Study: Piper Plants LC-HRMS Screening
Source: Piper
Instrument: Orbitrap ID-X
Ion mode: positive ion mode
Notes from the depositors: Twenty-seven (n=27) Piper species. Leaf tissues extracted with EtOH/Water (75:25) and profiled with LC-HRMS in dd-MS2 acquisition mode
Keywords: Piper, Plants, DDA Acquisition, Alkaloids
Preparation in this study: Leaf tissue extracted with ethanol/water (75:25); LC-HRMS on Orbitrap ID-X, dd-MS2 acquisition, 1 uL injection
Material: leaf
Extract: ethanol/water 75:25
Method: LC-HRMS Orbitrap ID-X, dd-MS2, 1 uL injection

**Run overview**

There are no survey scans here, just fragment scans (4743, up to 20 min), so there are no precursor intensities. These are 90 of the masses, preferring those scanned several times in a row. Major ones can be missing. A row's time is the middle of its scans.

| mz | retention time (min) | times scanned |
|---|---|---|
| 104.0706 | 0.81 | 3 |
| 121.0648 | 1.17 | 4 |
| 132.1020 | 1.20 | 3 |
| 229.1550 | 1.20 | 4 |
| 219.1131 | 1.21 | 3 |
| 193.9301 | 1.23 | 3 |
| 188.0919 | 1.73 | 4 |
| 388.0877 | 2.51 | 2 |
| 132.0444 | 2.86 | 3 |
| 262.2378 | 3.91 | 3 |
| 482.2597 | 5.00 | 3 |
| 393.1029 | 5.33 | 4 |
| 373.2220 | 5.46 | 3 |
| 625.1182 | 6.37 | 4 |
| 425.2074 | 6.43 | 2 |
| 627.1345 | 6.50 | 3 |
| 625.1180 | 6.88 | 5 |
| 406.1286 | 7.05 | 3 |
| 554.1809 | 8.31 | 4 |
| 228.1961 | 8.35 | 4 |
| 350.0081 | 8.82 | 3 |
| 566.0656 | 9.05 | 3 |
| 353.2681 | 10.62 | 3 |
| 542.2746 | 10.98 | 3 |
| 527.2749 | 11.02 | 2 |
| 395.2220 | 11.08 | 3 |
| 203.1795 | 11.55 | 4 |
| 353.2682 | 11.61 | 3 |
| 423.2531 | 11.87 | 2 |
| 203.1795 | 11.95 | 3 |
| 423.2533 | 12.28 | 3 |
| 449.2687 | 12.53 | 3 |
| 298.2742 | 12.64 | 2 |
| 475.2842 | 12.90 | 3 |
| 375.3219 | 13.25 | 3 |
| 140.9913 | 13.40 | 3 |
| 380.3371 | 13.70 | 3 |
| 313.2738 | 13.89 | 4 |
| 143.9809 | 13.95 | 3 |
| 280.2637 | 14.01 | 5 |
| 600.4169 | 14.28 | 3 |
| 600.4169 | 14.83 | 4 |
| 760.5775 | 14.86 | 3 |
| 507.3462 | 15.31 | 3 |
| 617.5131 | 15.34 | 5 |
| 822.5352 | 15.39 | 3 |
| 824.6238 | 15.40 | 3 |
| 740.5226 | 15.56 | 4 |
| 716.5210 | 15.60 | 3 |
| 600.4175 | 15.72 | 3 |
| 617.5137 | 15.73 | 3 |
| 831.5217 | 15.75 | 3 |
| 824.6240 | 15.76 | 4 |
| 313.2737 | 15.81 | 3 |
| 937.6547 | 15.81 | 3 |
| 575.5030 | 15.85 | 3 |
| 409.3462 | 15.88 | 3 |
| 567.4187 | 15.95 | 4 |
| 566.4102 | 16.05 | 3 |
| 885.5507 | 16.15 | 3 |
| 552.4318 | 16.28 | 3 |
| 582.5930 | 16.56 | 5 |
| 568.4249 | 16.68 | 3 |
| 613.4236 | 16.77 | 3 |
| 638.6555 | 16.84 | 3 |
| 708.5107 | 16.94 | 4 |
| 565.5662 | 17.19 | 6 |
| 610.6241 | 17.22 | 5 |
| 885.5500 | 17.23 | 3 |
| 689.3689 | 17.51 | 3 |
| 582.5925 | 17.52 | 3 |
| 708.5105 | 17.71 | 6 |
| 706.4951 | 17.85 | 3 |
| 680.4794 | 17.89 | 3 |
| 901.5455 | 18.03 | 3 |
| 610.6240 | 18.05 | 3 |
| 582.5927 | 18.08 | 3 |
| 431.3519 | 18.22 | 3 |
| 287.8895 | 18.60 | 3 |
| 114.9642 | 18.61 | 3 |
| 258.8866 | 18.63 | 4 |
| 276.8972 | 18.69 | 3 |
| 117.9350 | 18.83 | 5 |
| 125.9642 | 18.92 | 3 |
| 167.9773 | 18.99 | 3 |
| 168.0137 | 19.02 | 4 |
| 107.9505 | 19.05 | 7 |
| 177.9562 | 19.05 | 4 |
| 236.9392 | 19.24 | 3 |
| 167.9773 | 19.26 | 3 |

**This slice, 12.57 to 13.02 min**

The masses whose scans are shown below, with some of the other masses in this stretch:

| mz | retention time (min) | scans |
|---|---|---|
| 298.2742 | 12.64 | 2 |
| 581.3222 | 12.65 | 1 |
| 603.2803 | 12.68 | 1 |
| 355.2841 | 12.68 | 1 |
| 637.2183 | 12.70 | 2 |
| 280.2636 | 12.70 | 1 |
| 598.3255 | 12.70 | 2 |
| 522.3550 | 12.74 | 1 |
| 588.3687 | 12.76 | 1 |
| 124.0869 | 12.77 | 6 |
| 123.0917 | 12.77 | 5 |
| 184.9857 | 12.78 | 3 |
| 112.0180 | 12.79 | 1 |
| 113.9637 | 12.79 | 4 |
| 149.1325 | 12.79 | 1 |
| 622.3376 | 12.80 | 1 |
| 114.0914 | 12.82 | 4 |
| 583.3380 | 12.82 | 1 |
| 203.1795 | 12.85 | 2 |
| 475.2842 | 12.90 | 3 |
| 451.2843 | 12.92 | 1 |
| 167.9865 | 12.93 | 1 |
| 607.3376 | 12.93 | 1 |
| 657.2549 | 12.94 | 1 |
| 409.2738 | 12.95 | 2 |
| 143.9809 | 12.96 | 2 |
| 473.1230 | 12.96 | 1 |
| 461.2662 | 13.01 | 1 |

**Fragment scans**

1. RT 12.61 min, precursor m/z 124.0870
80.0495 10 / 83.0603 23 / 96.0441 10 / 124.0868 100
The ion is C6H10N3+. Estimated probability 1.00.
Peak formulas, by exact mass:
- 80.0495 = C5H6N+ loss of CH4N2
- 83.0603 = C4H7N2+ loss of C2H3N
- 124.0868 = precursor

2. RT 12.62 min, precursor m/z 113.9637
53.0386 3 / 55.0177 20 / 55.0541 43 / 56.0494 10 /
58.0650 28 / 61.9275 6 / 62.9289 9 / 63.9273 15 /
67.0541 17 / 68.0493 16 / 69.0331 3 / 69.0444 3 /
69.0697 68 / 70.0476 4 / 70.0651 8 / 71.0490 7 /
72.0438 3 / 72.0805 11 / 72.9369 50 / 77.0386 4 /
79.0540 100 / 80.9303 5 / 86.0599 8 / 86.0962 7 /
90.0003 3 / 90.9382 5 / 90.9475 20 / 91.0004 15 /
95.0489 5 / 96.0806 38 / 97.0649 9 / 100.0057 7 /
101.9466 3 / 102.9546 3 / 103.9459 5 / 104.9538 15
Unassigned.

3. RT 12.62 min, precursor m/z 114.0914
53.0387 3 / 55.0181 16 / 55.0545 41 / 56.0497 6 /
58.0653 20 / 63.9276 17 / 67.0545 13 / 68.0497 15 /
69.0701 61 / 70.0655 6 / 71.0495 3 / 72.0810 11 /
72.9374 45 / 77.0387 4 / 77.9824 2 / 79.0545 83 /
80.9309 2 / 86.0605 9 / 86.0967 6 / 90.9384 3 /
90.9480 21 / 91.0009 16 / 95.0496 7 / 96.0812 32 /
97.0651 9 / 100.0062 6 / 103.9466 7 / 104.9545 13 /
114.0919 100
C6H12NO+; most likely C6H11NO as [M+H]+. No structure assigned. Estimated probability 0.79.
Structure candidates, most likely first:
- 12% Caprolactam, OC1=NCCCCC1 as [M+H]+
- 4% Aminocaproic acid, NCCCCCC(=O)O as [M+H-H2O]+
- 4% Leucine, CC(C)CC(N)C(=O)O as [M+H-H2O]+
- 3% 3-iminohexan-2-one, CCCC(=N)C(C)=O as [M+H]+
- 77% not listed
Peak formulas, by exact mass:
- 55.0181 = C3H3O+ loss of C3H9N
- 55.0545 = C4H7+ loss of C2H5NO
- 56.0497 = C3H6N+ loss of C3H6O
- 58.0653 = C3H8N+ loss of C3H4O
- 67.0545 = C5H7+ loss of CH5NO
- 68.0497 = C4H6N+ loss of C2H6O
- 69.0701 = C5H9+ loss of CH3NO
- 70.0655 = C4H8N+ loss of C2H4O
- 72.0810 = C4H10N+ loss of C2H2O
- 79.0545 = C6H7+ loss of H2O + NH3
- 86.0605 = C4H8NO+ loss of C2H4
- 86.0967 = C5H12N+ loss of CO
- 96.0812 = C6H10N+ loss of H2O
- 97.0651 = C6H9O+ loss of NH3
- 114.0919 = precursor

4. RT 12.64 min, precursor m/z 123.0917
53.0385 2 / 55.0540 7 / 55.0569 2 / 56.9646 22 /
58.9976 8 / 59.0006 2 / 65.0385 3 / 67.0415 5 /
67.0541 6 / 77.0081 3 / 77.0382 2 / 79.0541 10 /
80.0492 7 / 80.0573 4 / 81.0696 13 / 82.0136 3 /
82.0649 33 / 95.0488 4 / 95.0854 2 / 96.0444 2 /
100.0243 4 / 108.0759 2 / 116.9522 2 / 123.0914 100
Low-mass fragments fit 95.0854 C7H11+, 82.0649 C5H8N+, 81.0696 C6H9+, 80.0492 C5H6N+, 79.0541 C6H7+, 77.0382 C6H5+, 67.0541 C5H7+, 65.0385 C5H5+, 55.0540 C4H7+, 53.0385 C4H5+.

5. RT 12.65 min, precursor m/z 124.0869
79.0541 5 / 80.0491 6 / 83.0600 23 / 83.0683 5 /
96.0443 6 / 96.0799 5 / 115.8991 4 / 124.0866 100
The ion is C6H10N3+. Estimated probability 0.99.
Peak formulas, by exact mass:
- 80.0491 = C5H6N+ loss of CH4N2
- 83.0600 = C4H7N2+ loss of C2H3N
- 124.0866 = precursor

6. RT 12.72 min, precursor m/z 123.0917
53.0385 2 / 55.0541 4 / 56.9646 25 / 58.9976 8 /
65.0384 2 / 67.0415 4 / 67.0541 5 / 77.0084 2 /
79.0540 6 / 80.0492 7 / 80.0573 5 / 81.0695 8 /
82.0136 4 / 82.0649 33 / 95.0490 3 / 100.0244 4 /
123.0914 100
Low-mass fragments fit 82.0649 C5H8N+, 81.0695 C6H9+, 80.0492 C5H6N+, 79.0540 C6H7+, 67.0541 C5H7+, 65.0384 C5H5+, 55.0541 C4H7+.

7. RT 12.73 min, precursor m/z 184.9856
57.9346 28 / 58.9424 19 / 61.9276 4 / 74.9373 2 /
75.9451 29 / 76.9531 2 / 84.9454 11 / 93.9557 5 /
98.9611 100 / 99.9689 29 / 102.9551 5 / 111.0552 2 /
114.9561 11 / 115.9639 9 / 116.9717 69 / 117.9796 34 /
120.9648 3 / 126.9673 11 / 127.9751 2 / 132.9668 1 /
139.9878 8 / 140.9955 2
Likely inorganic or metal-containing ion. Estimated probability 0.80.

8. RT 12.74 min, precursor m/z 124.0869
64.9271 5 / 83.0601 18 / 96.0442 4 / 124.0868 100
The ion is C6H10N3+. Estimated probability 0.99.
Peak formulas, by exact mass:
- 83.0601 = C4H7N2+ loss of C2H3N
- 124.0868 = precursor

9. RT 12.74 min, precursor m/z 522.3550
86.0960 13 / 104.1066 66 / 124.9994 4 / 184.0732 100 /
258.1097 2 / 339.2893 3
LPC 18:1, C26H52NO7P, [M+H]+; lysophosphatidylcholine by its class-specific fragments.
Peak formulas, by exact mass:
- 86.0960 = C5H12N+
- 104.1066 = C5H14NO+
- 184.0732 = C5H15NO4P+

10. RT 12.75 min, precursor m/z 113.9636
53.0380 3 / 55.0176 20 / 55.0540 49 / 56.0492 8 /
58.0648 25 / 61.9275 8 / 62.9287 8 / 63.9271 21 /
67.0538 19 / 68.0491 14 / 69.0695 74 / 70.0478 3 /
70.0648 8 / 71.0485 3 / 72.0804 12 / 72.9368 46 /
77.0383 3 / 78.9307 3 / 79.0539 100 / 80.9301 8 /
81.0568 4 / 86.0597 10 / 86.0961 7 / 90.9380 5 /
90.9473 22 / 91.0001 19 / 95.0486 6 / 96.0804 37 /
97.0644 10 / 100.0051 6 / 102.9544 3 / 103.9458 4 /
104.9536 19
No annotation.

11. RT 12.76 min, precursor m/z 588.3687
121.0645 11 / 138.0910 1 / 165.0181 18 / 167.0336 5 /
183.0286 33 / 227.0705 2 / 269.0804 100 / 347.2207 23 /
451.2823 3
Formula candidates: C37H50NO5+, score 0.76. If C37H50NO5+: fragments: 347.2207 C21H31O4+, 269.0804 C16H13O4+, 183.0286 C8H7O5+, 167.0336 C8H7O4+, 165.0181 C8H5O4+, 121.0645 C8H9O+.

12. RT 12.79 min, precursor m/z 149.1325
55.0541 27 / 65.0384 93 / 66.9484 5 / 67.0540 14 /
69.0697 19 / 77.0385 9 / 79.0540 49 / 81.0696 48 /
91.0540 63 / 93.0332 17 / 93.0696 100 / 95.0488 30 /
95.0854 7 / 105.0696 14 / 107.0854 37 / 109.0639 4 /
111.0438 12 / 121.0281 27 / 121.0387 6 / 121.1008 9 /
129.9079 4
The ion is C11H17+. Estimated probability 1.00.
Peak formulas, by exact mass:
- 55.0541 = C4H7+ loss of C7H10
- 65.0384 = C5H5+ loss of C6H12
- 67.0540 = C5H7+ loss of C6H10
- 69.0697 = C5H9+ loss of C6H8
- 77.0385 = C6H5+ loss of C5H12
- 79.0540 = C6H7+ loss of C5H10
- 81.0696 = C6H9+ loss of C5H8
- 91.0540 = C7H7+ loss of C4H10
- 93.0696 = C7H9+ loss of C4H8
- 95.0854 = C7H11+ loss of C4H6
- 105.0696 = C8H9+ loss of C3H8
- 107.0854 = C8H11+ loss of C3H6
- 121.1008 = C9H13+ loss of C2H4

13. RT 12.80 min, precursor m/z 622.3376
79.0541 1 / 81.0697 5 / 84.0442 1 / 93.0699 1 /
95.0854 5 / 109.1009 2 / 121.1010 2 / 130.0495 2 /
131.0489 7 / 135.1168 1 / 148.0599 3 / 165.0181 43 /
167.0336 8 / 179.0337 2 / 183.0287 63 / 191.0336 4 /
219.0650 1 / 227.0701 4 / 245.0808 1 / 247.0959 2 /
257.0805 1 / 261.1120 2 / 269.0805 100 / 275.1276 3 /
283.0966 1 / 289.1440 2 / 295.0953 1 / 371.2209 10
Formula candidates: C36H48NO8+, score 0.55. If C36H48NO8+: fragments: 371.2209 C23H31O4+, 269.0805 C16H13O4+, 191.0336 C10H7O4+, 183.0287 C8H7O5+, 167.0336 C8H7O4+, 165.0181 C8H5O4+, 131.0489 C9H7O+, 95.0854 C7H11+, 81.0697 C6H9+.

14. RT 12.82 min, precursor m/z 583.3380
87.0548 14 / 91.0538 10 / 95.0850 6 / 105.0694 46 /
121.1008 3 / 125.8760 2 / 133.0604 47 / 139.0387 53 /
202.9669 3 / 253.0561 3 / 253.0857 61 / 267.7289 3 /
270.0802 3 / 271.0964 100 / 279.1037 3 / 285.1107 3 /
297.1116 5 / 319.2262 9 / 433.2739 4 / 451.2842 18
Formula candidates: C33H47N2O7+, score 0.39. Low-mass fragments fit 139.0387 C7H7O3+, 105.0694 C8H9+, 95.0850 C7H11+, 91.0538 C7H7+, 87.0548 C3H7N2O+.

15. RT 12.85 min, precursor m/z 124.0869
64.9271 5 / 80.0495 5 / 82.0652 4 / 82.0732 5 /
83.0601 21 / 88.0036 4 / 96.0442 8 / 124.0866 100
The ion is C6H10N3+. Estimated probability 1.00.
Peak formulas, by exact mass:
- 80.0495 = C5H6N+ loss of CH4N2
- 82.0652 = C5H8N+ loss of CH2N2
- 83.0601 = C4H7N2+ loss of C2H3N
- 124.0866 = precursor

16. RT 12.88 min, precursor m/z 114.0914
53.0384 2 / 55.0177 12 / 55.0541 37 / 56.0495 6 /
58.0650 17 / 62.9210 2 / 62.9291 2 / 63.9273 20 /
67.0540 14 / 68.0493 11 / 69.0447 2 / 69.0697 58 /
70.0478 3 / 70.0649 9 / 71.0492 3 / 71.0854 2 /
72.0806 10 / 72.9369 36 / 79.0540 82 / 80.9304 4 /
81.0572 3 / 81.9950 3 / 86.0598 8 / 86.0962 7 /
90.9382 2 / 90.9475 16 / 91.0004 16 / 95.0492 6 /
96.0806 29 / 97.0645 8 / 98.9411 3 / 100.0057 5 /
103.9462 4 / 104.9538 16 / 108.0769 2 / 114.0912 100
The ion is C6H12NO+. Estimated probability 1.00.
Peak formulas, by exact mass:
- 55.0177 = C3H3O+ loss of C3H9N
- 55.0541 = C4H7+ loss of C2H5NO
- 56.0495 = C3H6N+ loss of C3H6O
- 58.0650 = C3H8N+ loss of C3H4O
- 67.0540 = C5H7+ loss of CH5NO
- 68.0493 = C4H6N+ loss of C2H6O
- 69.0697 = C5H9+ loss of CH3NO
- 70.0649 = C4H8N+ loss of C2H4O
- 72.0806 = C4H10N+ loss of C2H2O
- 79.0540 = C6H7+ loss of H2O + NH3
- 86.0598 = C4H8NO+ loss of C2H4
- 86.0962 = C5H12N+ loss of CO
- 96.0806 = C6H10N+ loss of H2O
- 97.0645 = C6H9O+ loss of NH3
- 114.0912 = precursor

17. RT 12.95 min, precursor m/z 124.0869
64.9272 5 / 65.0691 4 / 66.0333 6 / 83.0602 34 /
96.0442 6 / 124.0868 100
The ion is C6H10N3+. Estimated probability 1.00.
Peak formulas, by exact mass:
- 66.0333 = C4H4N+ loss of C2H6N2
- 83.0602 = C4H7N2+ loss of C2H3N
- 124.0868 = precursor

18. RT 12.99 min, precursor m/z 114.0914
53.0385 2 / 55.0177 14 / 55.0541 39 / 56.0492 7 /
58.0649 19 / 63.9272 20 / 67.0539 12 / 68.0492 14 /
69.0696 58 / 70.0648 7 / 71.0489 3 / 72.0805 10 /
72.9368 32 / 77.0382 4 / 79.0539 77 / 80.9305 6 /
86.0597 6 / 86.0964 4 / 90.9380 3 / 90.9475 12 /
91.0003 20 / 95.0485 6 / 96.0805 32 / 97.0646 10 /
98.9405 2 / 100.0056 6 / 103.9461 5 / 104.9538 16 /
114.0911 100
The ion is C6H12NO+. Estimated probability 1.00.
Peak formulas, by exact mass:
- 55.0177 = C3H3O+ loss of C3H9N
- 55.0541 = C4H7+ loss of C2H5NO
- 56.0492 = C3H6N+ loss of C3H6O
- 58.0649 = C3H8N+ loss of C3H4O
- 67.0539 = C5H7+ loss of CH5NO
- 68.0492 = C4H6N+ loss of C2H6O
- 69.0696 = C5H9+ loss of CH3NO
- 70.0648 = C4H8N+ loss of C2H4O
- 72.0805 = C4H10N+ loss of C2H2O
- 79.0539 = C6H7+ loss of H2O + NH3
- 86.0597 = C4H8NO+ loss of C2H4
- 86.0964 = C5H12N+ loss of CO
- 96.0805 = C6H10N+ loss of H2O
- 97.0646 = C6H9O+ loss of NH3
- 114.0911 = precursor

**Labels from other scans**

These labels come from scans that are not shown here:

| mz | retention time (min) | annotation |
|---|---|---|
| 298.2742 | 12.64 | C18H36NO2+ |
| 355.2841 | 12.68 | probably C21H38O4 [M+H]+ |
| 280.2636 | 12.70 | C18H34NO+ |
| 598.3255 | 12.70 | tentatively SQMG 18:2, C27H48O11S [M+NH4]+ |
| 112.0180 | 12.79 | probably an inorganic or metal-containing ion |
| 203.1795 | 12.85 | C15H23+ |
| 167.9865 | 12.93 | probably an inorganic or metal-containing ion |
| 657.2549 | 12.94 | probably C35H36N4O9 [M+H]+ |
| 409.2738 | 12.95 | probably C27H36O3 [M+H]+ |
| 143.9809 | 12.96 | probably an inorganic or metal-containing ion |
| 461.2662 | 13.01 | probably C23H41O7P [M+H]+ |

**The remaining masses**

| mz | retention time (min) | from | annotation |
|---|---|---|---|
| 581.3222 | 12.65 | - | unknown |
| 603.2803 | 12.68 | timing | probably [M+Na]+ of the molecule that gives 598.3255 (tentatively SQMG 18:2) |
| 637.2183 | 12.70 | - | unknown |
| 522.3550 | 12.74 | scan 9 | LPC 18:1, C26H52NO7P [M+H]+ |
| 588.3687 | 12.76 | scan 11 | unknown |
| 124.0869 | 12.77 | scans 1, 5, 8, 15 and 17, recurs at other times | C6H10N3+ (perhaps background, or a peak's tail) |
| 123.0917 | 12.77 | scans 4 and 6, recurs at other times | unknown (perhaps background, or a peak's tail) |
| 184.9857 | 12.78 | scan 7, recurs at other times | probably an inorganic or metal-containing ion (perhaps background, or a peak's tail) |
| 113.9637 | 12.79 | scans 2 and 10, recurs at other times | unknown (perhaps background, or a peak's tail) |
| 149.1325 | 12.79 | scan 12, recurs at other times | C11H17+ (perhaps background, or a peak's tail) |
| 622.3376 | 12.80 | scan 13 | unknown |
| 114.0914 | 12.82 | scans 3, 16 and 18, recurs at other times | probably C6H11NO [M+H]+ (perhaps background, or a peak's tail) |
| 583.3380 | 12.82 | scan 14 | unknown |
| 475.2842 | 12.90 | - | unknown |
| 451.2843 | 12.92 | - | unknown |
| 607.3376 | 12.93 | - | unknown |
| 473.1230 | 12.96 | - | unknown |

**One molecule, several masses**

- At 12.70 min, 2 masses probably come from one molecule, tentatively SQMG 18:2 (C27H48O11S): 598.3255 [M+NH4]+ and 603.2803 [M+Na]+.